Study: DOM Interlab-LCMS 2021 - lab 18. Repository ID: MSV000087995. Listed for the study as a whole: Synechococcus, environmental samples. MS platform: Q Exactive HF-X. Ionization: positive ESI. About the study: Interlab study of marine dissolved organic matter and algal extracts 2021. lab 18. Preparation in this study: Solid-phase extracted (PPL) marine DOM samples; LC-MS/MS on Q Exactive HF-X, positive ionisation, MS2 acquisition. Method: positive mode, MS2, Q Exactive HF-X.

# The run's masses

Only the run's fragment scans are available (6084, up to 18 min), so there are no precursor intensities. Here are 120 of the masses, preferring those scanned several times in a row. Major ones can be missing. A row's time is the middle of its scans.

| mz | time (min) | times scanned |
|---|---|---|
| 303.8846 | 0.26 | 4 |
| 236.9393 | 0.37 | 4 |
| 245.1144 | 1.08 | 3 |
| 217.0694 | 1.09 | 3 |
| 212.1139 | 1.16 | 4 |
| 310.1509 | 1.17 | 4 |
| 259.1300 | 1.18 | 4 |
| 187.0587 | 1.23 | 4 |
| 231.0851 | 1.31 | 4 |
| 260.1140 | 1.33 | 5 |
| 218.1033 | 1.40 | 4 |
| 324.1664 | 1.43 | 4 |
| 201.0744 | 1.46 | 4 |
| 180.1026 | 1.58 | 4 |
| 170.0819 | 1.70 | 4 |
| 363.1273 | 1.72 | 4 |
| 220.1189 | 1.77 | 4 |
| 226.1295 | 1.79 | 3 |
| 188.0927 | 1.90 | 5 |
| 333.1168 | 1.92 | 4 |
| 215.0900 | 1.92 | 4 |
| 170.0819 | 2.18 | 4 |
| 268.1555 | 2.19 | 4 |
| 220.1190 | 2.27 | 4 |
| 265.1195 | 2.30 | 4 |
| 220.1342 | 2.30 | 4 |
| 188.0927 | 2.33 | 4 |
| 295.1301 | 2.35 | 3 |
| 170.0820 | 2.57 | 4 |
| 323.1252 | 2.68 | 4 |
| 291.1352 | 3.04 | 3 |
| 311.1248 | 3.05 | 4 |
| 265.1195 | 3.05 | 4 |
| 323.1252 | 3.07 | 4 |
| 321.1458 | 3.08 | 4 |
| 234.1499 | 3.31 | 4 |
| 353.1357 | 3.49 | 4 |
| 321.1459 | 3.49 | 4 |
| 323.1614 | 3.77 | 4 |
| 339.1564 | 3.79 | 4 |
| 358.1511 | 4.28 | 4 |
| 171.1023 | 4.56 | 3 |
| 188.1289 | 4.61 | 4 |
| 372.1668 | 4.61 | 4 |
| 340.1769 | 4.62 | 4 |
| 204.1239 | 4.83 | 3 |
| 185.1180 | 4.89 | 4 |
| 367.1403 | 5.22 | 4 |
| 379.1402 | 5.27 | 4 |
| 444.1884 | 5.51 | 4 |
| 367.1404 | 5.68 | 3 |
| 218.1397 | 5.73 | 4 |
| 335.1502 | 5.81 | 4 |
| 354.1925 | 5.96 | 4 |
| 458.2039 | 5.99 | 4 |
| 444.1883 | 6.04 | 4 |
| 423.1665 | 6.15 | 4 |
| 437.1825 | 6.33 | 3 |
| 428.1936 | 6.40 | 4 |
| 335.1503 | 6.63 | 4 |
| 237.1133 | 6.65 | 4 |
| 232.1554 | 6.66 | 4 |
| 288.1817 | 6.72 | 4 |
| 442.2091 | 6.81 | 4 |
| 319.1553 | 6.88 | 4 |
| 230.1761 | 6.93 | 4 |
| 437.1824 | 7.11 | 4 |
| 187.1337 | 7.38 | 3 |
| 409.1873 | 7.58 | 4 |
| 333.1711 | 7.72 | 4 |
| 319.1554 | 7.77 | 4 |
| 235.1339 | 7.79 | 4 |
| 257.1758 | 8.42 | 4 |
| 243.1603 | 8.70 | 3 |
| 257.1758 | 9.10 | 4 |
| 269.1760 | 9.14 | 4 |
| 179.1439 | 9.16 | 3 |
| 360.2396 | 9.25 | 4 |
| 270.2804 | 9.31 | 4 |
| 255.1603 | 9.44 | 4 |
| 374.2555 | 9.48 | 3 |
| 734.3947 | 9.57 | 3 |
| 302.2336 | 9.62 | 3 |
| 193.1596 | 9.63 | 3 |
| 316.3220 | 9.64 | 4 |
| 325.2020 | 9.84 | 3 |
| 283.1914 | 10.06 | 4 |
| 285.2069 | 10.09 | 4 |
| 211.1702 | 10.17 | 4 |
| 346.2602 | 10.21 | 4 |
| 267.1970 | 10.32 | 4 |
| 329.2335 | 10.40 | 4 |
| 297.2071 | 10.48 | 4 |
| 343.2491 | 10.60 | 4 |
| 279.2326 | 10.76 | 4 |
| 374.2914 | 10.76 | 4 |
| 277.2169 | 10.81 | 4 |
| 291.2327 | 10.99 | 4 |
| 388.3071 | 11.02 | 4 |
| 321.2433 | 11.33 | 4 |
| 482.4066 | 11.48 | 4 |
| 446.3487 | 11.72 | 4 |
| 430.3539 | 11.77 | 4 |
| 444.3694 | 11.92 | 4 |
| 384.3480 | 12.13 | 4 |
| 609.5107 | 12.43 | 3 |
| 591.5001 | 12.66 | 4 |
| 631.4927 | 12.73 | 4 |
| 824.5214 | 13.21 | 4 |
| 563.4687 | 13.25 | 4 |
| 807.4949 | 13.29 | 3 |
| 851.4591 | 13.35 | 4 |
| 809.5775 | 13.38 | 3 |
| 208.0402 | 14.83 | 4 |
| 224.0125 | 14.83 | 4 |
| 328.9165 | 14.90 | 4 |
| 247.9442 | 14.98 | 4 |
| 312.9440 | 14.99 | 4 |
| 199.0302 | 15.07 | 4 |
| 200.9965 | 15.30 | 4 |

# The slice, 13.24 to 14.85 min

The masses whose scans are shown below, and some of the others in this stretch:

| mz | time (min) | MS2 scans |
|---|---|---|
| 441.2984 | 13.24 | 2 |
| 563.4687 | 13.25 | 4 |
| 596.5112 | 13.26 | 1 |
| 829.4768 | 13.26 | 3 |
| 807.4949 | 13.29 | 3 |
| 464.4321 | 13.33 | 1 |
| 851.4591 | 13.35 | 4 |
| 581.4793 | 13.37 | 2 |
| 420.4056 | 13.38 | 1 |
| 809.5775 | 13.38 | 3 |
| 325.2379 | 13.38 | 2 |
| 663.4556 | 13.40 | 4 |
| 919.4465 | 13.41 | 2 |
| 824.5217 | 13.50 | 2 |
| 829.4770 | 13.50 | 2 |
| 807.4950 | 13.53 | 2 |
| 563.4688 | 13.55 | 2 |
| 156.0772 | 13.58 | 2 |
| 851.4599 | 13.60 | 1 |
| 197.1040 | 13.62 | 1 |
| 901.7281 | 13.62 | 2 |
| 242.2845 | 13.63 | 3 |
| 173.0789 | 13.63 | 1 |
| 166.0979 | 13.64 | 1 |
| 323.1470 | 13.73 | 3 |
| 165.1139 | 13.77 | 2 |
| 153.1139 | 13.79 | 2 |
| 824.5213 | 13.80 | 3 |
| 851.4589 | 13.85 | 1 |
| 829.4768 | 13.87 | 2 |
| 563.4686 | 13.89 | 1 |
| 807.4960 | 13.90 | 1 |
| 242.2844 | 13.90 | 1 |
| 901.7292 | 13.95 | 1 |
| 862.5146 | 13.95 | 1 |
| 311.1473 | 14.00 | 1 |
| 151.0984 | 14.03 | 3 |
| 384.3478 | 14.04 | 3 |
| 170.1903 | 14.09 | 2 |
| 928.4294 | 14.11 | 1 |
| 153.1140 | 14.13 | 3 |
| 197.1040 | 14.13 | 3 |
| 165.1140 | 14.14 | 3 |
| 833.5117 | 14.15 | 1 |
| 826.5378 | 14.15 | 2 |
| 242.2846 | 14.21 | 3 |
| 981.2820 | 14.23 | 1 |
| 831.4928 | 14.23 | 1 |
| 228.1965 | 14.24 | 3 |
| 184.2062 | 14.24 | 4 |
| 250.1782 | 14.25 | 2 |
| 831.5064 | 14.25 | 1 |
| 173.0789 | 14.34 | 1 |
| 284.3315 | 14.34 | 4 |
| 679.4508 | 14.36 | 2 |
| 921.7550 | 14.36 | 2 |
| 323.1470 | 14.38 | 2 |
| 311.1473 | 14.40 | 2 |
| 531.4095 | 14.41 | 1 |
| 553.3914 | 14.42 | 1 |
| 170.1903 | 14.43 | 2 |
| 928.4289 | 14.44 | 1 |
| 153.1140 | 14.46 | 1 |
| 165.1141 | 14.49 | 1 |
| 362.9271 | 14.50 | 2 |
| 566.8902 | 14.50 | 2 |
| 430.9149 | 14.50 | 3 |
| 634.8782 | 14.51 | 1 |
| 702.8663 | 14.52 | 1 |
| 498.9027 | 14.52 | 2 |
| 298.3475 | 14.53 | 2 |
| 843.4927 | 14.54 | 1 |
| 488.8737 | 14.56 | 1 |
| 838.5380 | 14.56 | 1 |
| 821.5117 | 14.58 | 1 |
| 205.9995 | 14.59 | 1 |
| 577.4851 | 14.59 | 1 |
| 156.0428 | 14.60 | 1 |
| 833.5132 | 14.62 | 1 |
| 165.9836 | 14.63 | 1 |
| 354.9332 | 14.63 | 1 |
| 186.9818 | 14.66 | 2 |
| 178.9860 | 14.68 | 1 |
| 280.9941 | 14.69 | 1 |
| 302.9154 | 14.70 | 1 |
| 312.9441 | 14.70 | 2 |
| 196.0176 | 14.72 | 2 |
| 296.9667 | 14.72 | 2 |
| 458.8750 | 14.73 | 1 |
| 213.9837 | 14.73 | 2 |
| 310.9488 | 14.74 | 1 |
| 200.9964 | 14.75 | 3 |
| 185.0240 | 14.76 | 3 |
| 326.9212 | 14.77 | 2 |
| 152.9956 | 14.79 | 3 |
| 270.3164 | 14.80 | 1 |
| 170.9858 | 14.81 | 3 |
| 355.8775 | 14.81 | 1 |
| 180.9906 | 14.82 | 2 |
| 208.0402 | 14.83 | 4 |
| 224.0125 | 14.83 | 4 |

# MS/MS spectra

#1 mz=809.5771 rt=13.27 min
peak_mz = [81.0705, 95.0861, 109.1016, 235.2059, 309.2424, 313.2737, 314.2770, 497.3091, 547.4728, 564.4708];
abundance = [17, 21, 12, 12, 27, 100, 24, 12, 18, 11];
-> Small ions: 109.1016 C8H13+, 95.0861 C7H11+, 81.0705 C6H9+. No formula scored well. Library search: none.

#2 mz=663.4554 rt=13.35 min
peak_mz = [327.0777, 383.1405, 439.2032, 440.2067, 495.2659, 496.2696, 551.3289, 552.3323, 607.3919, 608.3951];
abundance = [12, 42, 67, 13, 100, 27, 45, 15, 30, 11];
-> Level 2: Tris(2,4-di-tert-butylphenyl)phosphate | C42H63O4P | [M+H]+ | CC(C)(C)c1ccc(OP(=O)(Oc2ccc(C(C)(C)C)cc2C(C)(C)C)Oc2ccc(C(C)(C)C)cc2C(C)(C)C)c(C(C)(C)C)c1. Class: Organic acids and derivatives > Organic phosphoric acids and derivatives.
Peak formulas, by exact mass:
  m/z 327.0777 C18H16O4P+
  m/z 383.1405 C22H24O4P+
  m/z 439.2032 C26H32O4P+
  m/z 495.2659 C30H40O4P+
  m/z 551.3289 C34H48O4P+
  m/z 607.3919 C38H56O4P+ loss of C4H8

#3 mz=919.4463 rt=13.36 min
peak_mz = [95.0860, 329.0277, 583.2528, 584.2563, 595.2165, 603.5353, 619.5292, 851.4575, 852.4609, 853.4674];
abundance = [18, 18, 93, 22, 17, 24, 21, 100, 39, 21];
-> Small ions: 95.0860 C7H11+. No formula scored well. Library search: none.

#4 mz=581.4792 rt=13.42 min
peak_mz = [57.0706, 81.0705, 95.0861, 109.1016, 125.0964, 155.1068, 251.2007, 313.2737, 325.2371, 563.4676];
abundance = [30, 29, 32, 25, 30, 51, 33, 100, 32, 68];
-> Ion formula probably C35H65O6+. Class: Glycerolipids.
Peak formulas, by exact mass:
  m/z 57.0706 C4H9+
  m/z 81.0705 C6H9+
  m/z 95.0861 C7H11+
  m/z 109.1016 C8H13+
  m/z 125.0964 C8H13O+
  m/z 155.1068 C9H15O2+
  m/z 251.2007 C16H27O2+
  m/z 313.2737 C19H37O3+
  m/z 325.2371 C19H33O4+
  m/z 563.4676 C35H63O5+ loss of H2O

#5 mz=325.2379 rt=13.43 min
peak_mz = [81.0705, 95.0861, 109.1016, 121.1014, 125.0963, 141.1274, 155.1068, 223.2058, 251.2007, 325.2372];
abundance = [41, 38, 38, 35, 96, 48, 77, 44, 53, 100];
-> Ion formula probably C19H33O4+.
Peak formulas, by exact mass:
  m/z 81.0705 C6H9+
  m/z 95.0861 C7H11+
  m/z 109.1016 C8H13+
  m/z 121.1014 C9H13+
  m/z 125.0963 C8H13O+
  m/z 141.1274 C9H17O+
  m/z 155.1068 C9H15O2+
  m/z 223.2058 C15H27O+
  m/z 251.2007 C16H27O2+ loss of C3H6O2
  m/z 325.2372 C19H33O4+ precursor

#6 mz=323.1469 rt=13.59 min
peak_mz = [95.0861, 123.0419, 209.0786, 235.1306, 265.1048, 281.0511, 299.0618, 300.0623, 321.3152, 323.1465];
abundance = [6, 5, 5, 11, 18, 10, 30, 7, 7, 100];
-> Small ions: 95.0861 C7H11+. No formula scored well. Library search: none.

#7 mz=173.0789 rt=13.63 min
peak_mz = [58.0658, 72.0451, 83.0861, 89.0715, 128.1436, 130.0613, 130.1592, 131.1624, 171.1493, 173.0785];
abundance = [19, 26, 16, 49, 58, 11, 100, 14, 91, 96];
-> No formula scored well. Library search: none.

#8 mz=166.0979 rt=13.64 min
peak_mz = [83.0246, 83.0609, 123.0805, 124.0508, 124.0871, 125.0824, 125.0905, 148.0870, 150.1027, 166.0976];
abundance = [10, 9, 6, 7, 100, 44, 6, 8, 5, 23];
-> Ion C8H12N3O+, likely [M+H]+ of C8H11N3O; structure open.
Ranked candidates for C8H11N3O [M+H]+:
  N-(2,5-dimethylpyrimidin-4-yl)acetamide, CC(=O)Nc1nc(C)ncc1C (in silico), p=0.09
  CC(=O)Nc1cnc(C)nc1C (in silico), p=0.04
  CC(=O)Nc1nc(C)cnc1C (in silico), p=0.04
  none of these, p=0.83
Peak formulas, by exact mass:
  m/z 83.0246 C3H3N2O+ loss of C5H9N
  m/z 83.0609 C4H7N2+ loss of C4H5NO
  m/z 124.0508 C5H6N3O+ loss of C3H6
  m/z 124.0871 C6H10N3+ loss of C2H2O
  m/z 148.0870 C8H10N3+ loss of H2O
  m/z 166.0976 C8H12N3O+ precursor

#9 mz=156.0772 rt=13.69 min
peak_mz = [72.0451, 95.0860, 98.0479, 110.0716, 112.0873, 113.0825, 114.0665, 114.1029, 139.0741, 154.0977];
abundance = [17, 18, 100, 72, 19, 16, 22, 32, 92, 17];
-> Ion C6H10N3O2+, likely [M+H]+ of C6H9N3O2; structure open.
Peak formulas, by exact mass:
  m/z 72.0451 C3H6NO+ loss of C3H4N2O
  m/z 110.0716 C5H8N3+ loss of CH2O2
  m/z 112.0873 C5H10N3+ loss of CO2
  m/z 114.0665 C4H8N3O+ loss of C2H2O
  m/z 139.0741 C6H9N3O+•

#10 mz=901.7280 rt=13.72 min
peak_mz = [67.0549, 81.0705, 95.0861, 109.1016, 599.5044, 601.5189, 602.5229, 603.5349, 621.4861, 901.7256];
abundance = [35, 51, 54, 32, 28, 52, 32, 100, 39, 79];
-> Ion formula probably C57H98NaO6+.
Peak formulas, by exact mass:
  m/z 67.0549 C5H7+
  m/z 81.0705 C6H9+
  m/z 95.0861 C7H11+
  m/z 109.1016 C8H13+
  m/z 621.4861 C39H66NaO4+
  m/z 901.7256 C57H98NaO6+ precursor

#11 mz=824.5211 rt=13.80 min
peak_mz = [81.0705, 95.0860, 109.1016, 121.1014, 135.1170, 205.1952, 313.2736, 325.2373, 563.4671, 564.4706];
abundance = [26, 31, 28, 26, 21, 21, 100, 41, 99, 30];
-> Small ions: 135.1170 C10H15+, 121.1014 C9H13+, 109.1016 C8H13+, 95.0860 C7H11+, 81.0705 C6H9+. No formula scored well. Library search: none.

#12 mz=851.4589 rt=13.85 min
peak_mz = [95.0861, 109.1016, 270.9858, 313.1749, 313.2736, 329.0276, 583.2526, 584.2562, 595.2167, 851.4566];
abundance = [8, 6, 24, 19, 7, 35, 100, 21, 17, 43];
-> Small ions: 109.1016 C8H13+, 95.0861 C7H11+. No formula scored well. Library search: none.

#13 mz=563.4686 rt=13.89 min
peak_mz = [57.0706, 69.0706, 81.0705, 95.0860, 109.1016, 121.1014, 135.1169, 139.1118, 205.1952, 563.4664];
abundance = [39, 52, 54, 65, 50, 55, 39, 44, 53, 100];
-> Ion formula probably C35H63O5+.
Peak formulas, by exact mass:
  m/z 57.0706 C4H9+
  m/z 69.0706 C5H9+
  m/z 81.0705 C6H9+
  m/z 95.0860 C7H11+
  m/z 109.1016 C8H13+
  m/z 121.1014 C9H13+
  m/z 135.1169 C10H15+
  m/z 139.1118 C9H15O+
  m/z 205.1952 C15H25+
  m/z 563.4664 C35H63O5+ precursor

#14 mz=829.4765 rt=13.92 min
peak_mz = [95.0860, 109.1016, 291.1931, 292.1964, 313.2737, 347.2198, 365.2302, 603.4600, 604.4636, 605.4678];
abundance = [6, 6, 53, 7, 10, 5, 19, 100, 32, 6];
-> Small ions: 109.1016 C8H13+, 95.0860 C7H11+. No formula scored well. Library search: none.

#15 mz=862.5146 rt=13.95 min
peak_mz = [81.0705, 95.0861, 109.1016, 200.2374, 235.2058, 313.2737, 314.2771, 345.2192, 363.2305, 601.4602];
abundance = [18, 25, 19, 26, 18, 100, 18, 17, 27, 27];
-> Small ions: 109.1016 C8H13+, 95.0861 C7H11+, 81.0705 C6H9+. No formula scored well. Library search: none.

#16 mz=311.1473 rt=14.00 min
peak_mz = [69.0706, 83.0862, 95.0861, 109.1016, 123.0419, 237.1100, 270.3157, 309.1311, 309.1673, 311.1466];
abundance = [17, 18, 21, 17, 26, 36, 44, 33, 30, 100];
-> Ion formula probably C14H24NaO6+.
Peak formulas, by exact mass:
  m/z 69.0706 C5H9+
  m/z 83.0862 C6H11+
  m/z 95.0861 C7H11+
  m/z 109.1016 C8H13+
  m/z 123.0419 C5H8NaO2+
  m/z 237.1100 C11H18NaO4+ loss of C3H6O2
  m/z 311.1466 C14H24NaO6+ precursor

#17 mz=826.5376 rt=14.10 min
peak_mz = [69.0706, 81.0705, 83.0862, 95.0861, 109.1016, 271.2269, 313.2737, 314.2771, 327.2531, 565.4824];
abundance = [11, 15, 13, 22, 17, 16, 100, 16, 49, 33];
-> Small ions: 109.1016 C8H13+, 95.0861 C7H11+, 83.0862 C6H11+, 81.0705 C6H9+, 69.0706 C5H9+. No formula scored well. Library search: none. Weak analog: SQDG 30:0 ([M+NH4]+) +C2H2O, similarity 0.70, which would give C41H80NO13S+.

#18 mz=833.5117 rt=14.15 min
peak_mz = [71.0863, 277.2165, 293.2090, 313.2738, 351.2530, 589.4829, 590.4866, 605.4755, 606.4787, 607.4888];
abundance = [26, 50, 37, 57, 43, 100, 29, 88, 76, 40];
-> Small ions: 71.0863 C5H11+. No formula scored well. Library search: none.

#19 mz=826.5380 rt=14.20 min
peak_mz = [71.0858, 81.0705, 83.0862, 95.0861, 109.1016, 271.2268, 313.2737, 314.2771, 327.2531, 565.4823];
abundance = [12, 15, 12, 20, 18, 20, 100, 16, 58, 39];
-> Level 4: C41H76O13S | [M+NH4]+.
Peak formulas, by exact mass:
  m/z 71.0858 C5H11+
  m/z 81.0705 C6H9+
  m/z 83.0862 C6H11+
  m/z 95.0861 C7H11+
  m/z 109.1016 C8H13+
  m/z 271.2268 C16H31O3+
  m/z 313.2737 C19H37O3+
  m/z 327.2531 C19H35O4+

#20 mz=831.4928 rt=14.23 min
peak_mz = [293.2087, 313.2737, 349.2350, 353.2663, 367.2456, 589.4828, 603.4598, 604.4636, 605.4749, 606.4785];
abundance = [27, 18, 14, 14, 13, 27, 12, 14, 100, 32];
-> Appears at about the same time as scan 19, and the two masses fit one molecule, C41H76O13S, as [M+NH4]+ there and [M+Na]+ here. From this scan alone: No formula scored well. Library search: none.

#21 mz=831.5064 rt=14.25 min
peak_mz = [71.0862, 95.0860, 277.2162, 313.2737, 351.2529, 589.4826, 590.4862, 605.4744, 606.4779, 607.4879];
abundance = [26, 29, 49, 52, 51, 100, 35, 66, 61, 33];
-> Small ions: 95.0860 C7H11+, 71.0862 C5H11+. No formula scored well. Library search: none.

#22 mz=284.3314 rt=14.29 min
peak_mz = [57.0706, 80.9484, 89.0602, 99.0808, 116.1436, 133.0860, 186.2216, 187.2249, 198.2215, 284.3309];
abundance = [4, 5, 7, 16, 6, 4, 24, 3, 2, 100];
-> Ion formula probably C19H42N+.
Peak formulas, by exact mass:
  m/z 57.0706 C4H9+
  m/z 116.1436 C7H18N+
  m/z 186.2216 C12H28N+ loss of C7H14
  m/z 198.2215 C13H28N+ loss of C6H14
  m/z 284.3309 C19H42N+ precursor

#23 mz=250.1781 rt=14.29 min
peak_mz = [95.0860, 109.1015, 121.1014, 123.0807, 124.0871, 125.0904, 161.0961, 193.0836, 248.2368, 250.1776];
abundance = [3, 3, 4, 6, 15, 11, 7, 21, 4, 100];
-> Composition C13H25NNaO2+; not identified further. Another ion of the same compound would help confirm this.

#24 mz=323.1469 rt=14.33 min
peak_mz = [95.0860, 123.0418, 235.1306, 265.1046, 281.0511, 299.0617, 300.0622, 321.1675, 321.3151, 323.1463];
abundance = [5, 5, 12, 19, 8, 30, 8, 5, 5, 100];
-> Small ions: 95.0860 C7H11+. No formula scored well. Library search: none.

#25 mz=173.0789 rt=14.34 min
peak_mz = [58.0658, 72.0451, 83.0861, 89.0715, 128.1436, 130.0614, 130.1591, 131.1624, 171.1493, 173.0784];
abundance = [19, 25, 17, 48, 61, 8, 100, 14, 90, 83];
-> Ion formula probably C6H14NaO4+. This spectrum alone may not be enough to confirm it. Much of the strong signal is not assigned to this ion.

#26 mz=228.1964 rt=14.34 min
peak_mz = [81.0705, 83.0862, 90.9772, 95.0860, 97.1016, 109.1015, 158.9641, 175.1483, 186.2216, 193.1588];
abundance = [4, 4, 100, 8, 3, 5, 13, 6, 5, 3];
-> Composition C13H26NO2+; not identified further. Much of the strong signal is not assigned to this ion.

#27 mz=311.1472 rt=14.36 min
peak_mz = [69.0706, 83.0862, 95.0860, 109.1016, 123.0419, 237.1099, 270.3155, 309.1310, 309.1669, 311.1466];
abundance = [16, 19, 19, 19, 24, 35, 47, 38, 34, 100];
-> Ion formula probably C14H24NaO6+.
Peak formulas, by exact mass:
  m/z 69.0706 C5H9+
  m/z 83.0862 C6H11+
  m/z 95.0860 C7H11+
  m/z 109.1016 C8H13+
  m/z 123.0419 C5H8NaO2+
  m/z 237.1099 C11H18NaO4+ loss of C3H6O2
  m/z 311.1466 C14H24NaO6+ precursor

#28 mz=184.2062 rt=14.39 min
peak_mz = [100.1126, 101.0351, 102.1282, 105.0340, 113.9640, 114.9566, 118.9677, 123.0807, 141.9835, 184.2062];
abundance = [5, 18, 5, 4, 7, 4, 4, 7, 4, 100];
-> Ion formula probably C12H26N+.

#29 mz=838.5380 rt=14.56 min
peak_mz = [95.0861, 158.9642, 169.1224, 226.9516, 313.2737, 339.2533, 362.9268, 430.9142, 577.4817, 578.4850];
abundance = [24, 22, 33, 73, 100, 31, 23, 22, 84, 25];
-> Small ions: 95.0861 C7H11+. No formula scored well. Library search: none.

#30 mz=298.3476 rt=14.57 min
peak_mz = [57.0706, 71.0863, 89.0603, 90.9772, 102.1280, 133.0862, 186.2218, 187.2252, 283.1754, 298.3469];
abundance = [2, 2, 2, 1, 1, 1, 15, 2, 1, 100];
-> Ion formula probably C20H44N+. Class: Organonitrogen compounds.
Peak formulas, by exact mass:
  m/z 57.0706 C4H9+
  m/z 71.0863 C5H11+
  m/z 102.1280 C6H16N+
  m/z 186.2218 C12H28N+
  m/z 298.3469 C20H44N+ precursor

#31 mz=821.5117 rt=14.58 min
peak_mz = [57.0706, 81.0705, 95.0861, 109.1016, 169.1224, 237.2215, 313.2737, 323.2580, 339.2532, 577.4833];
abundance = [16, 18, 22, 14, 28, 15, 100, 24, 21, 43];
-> Small ions: 109.1016 C8H13+, 95.0861 C7H11+, 81.0705 C6H9+, 57.0706 C4H9+. No formula scored well. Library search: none.

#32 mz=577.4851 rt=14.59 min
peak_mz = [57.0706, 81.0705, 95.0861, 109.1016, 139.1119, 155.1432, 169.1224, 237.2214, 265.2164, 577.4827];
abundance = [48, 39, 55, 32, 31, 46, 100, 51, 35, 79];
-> Ion formula probably C36H65O5+.
Peak formulas, by exact mass:
  m/z 57.0706 C4H9+
  m/z 81.0705 C6H9+
  m/z 95.0861 C7H11+
  m/z 109.1016 C8H13+
  m/z 139.1119 C9H15O+
  m/z 155.1432 C10H19O+
  m/z 169.1224 C10H17O2+
  m/z 237.2214 C16H29O+
  m/z 265.2164 C17H29O2+
  m/z 577.4827 C36H65O5+ precursor

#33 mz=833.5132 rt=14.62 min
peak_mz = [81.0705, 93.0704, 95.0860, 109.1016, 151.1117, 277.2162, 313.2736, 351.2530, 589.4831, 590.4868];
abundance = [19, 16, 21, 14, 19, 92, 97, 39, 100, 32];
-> Small ions: 109.1016 C8H13+, 95.0860 C7H11+, 93.0704 C7H9+, 81.0705 C6H9+. No formula scored well. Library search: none.

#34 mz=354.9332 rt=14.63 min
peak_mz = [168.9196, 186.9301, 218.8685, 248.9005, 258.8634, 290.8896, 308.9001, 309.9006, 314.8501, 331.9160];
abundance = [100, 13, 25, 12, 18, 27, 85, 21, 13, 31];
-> Likely inorganic or metal-containing ion. A better scan would help confirm this.

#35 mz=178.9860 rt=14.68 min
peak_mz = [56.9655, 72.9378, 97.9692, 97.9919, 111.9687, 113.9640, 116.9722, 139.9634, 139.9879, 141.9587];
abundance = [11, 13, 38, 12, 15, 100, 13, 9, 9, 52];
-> Likely inorganic or metal-containing ion.

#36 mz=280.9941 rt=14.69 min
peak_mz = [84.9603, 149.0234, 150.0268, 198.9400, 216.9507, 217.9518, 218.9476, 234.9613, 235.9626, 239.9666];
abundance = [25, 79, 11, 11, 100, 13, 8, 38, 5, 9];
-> Likely inorganic or metal-containing ion.

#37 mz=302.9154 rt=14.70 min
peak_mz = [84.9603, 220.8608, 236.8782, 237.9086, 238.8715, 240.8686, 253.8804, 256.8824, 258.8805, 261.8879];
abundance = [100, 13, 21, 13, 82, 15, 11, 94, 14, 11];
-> Likely inorganic or metal-containing ion.

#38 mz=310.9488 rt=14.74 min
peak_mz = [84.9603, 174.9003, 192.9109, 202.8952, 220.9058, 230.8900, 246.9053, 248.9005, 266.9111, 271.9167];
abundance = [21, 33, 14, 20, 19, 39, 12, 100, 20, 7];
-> Likely inorganic or metal-containing ion.

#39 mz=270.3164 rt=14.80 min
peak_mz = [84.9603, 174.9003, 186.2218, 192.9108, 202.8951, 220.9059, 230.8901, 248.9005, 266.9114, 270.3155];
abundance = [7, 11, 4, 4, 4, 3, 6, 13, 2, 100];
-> Ion formula probably C18H40N+.

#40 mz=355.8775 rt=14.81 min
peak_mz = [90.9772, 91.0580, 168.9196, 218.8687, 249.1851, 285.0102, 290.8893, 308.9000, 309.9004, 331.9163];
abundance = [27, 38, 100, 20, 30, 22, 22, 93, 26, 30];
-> Likely inorganic or metal-containing ion.

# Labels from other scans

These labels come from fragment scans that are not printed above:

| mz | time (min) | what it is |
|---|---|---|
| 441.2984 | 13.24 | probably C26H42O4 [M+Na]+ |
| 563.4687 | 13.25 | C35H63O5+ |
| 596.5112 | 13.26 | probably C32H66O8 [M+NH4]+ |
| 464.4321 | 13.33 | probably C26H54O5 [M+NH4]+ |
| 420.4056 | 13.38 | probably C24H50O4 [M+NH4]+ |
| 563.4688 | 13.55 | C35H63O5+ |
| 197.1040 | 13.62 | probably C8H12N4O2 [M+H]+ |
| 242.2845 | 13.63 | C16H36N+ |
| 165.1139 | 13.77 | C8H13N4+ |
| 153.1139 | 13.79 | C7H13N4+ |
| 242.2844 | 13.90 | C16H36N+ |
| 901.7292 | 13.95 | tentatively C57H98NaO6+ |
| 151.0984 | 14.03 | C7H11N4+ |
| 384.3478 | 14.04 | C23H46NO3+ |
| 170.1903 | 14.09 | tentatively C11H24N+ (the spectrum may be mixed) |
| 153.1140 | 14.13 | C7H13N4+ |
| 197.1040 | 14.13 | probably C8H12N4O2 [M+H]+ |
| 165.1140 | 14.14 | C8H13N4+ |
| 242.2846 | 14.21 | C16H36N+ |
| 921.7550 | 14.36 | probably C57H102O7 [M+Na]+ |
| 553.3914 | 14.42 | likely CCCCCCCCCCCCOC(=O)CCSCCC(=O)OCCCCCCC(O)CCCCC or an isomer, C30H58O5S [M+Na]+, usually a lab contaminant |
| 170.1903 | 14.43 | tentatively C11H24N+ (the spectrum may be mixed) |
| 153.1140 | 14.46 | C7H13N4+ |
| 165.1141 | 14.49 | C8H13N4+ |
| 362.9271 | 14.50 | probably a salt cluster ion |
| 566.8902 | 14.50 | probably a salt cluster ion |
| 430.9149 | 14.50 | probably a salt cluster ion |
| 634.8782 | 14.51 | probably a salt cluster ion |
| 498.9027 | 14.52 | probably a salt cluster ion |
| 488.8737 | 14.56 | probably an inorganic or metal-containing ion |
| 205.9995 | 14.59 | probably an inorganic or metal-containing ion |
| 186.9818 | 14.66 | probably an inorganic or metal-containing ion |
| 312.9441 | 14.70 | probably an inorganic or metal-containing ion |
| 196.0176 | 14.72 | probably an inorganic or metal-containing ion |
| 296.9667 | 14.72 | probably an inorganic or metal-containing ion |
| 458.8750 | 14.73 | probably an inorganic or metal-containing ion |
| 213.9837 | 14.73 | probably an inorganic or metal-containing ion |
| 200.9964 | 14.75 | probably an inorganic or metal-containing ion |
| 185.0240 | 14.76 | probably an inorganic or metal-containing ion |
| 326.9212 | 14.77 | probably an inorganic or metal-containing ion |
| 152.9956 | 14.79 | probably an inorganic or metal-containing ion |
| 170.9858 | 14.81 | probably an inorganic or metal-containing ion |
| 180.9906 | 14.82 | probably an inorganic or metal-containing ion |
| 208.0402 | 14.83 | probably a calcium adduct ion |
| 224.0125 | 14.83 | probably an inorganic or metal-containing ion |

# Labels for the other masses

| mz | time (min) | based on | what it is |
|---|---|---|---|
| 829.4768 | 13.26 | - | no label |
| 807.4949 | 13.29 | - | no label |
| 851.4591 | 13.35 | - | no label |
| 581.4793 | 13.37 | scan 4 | tentatively C35H65O6+ |
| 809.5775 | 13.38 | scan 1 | no label |
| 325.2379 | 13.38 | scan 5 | tentatively C19H33O4+ |
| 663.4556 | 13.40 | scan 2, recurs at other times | putatively Tris(2,4-di-tert-butylphenyl)phosphate, C42H63O4P [M+H]+, usually a lab contaminant (perhaps background, or a peak's tail) |
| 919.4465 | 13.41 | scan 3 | no label |
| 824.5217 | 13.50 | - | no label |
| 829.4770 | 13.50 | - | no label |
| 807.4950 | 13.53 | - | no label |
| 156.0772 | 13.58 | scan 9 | probably C6H9N3O2 [M+H]+ |
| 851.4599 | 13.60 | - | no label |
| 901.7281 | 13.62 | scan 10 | tentatively C57H98NaO6+ |
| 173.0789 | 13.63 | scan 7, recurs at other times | no label (perhaps background, or a peak's tail) |
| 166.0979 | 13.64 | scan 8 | probably C8H11N3O [M+H]+ |
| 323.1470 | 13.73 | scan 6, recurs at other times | no label (perhaps background, or a peak's tail) |
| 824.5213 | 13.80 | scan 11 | no label |
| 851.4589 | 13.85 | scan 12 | no label |
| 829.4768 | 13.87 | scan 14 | no label |
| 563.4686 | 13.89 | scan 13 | tentatively C35H63O5+ |
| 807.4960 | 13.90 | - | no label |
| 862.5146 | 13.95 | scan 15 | no label |
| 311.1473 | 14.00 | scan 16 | tentatively C14H24NaO6+ |
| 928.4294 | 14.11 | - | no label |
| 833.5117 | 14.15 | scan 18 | no label |
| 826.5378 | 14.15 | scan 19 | probably C41H76O13S [M+NH4]+ |
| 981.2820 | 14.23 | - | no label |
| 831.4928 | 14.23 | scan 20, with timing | probably [M+Na]+ of the molecule that gives 826.5378 (C41H76O13S) |
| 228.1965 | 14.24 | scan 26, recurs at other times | probably C13H26NO2+ (the spectrum may be mixed) (perhaps background, or a peak's tail) |
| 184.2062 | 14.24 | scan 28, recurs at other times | tentatively C12H26N+ (perhaps background, or a peak's tail) |
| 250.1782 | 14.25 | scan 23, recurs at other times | probably C13H25NNaO2+ (perhaps background, or a peak's tail) |
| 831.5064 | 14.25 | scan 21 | no label |
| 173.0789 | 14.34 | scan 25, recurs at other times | tentatively C6H14NaO4+ (the spectrum may be mixed) (perhaps background, or a peak's tail) |
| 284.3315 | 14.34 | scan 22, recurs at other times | tentatively C19H42N+ (perhaps background, or a peak's tail) |
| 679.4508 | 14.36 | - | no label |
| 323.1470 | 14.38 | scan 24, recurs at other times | no label (perhaps background, or a peak's tail) |
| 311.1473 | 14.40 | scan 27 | tentatively C14H24NaO6+ |
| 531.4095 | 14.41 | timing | probably [M+H]+ of the molecule that gives 553.3914 (likely CCCCCCCCCCCCOC(=O)CCSCCC(=O)OCCCCCCC(O)CCCCC or an isomer), usually a lab contaminant |
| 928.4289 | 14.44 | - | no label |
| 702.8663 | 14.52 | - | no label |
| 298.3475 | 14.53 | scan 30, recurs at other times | tentatively C20H44N+ (perhaps background, or a peak's tail) |
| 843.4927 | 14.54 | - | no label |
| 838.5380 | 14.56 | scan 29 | no label |
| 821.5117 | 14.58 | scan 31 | no label |
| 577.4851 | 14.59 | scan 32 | tentatively C36H65O5+ |
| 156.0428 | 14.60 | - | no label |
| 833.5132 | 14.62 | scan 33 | no label |
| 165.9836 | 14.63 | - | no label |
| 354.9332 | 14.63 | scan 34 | probably an inorganic or metal-containing ion |
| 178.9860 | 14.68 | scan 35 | probably an inorganic or metal-containing ion |
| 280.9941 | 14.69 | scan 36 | probably an inorganic or metal-containing ion |
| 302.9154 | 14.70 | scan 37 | probably an inorganic or metal-containing ion |
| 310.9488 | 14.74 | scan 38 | probably an inorganic or metal-containing ion |
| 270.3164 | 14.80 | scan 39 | tentatively C18H40N+ |
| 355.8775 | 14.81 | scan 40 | probably an inorganic or metal-containing ion |

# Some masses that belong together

- At 14.15 min, 2 masses probably come from one molecule, C41H76O13S: 826.5378 [M+NH4]+ and 831.4928 [M+Na]+.
- At 14.42 min, 2 masses probably come from one molecule, likely CCCCCCCCCCCCOC(=O)CCSCCC(=O)OCCCCCCC(O)CCCCC or an isomer (C30H58O5S), usually a lab contaminant: 553.3914 [M+Na]+ and 531.4095 [M+H]+.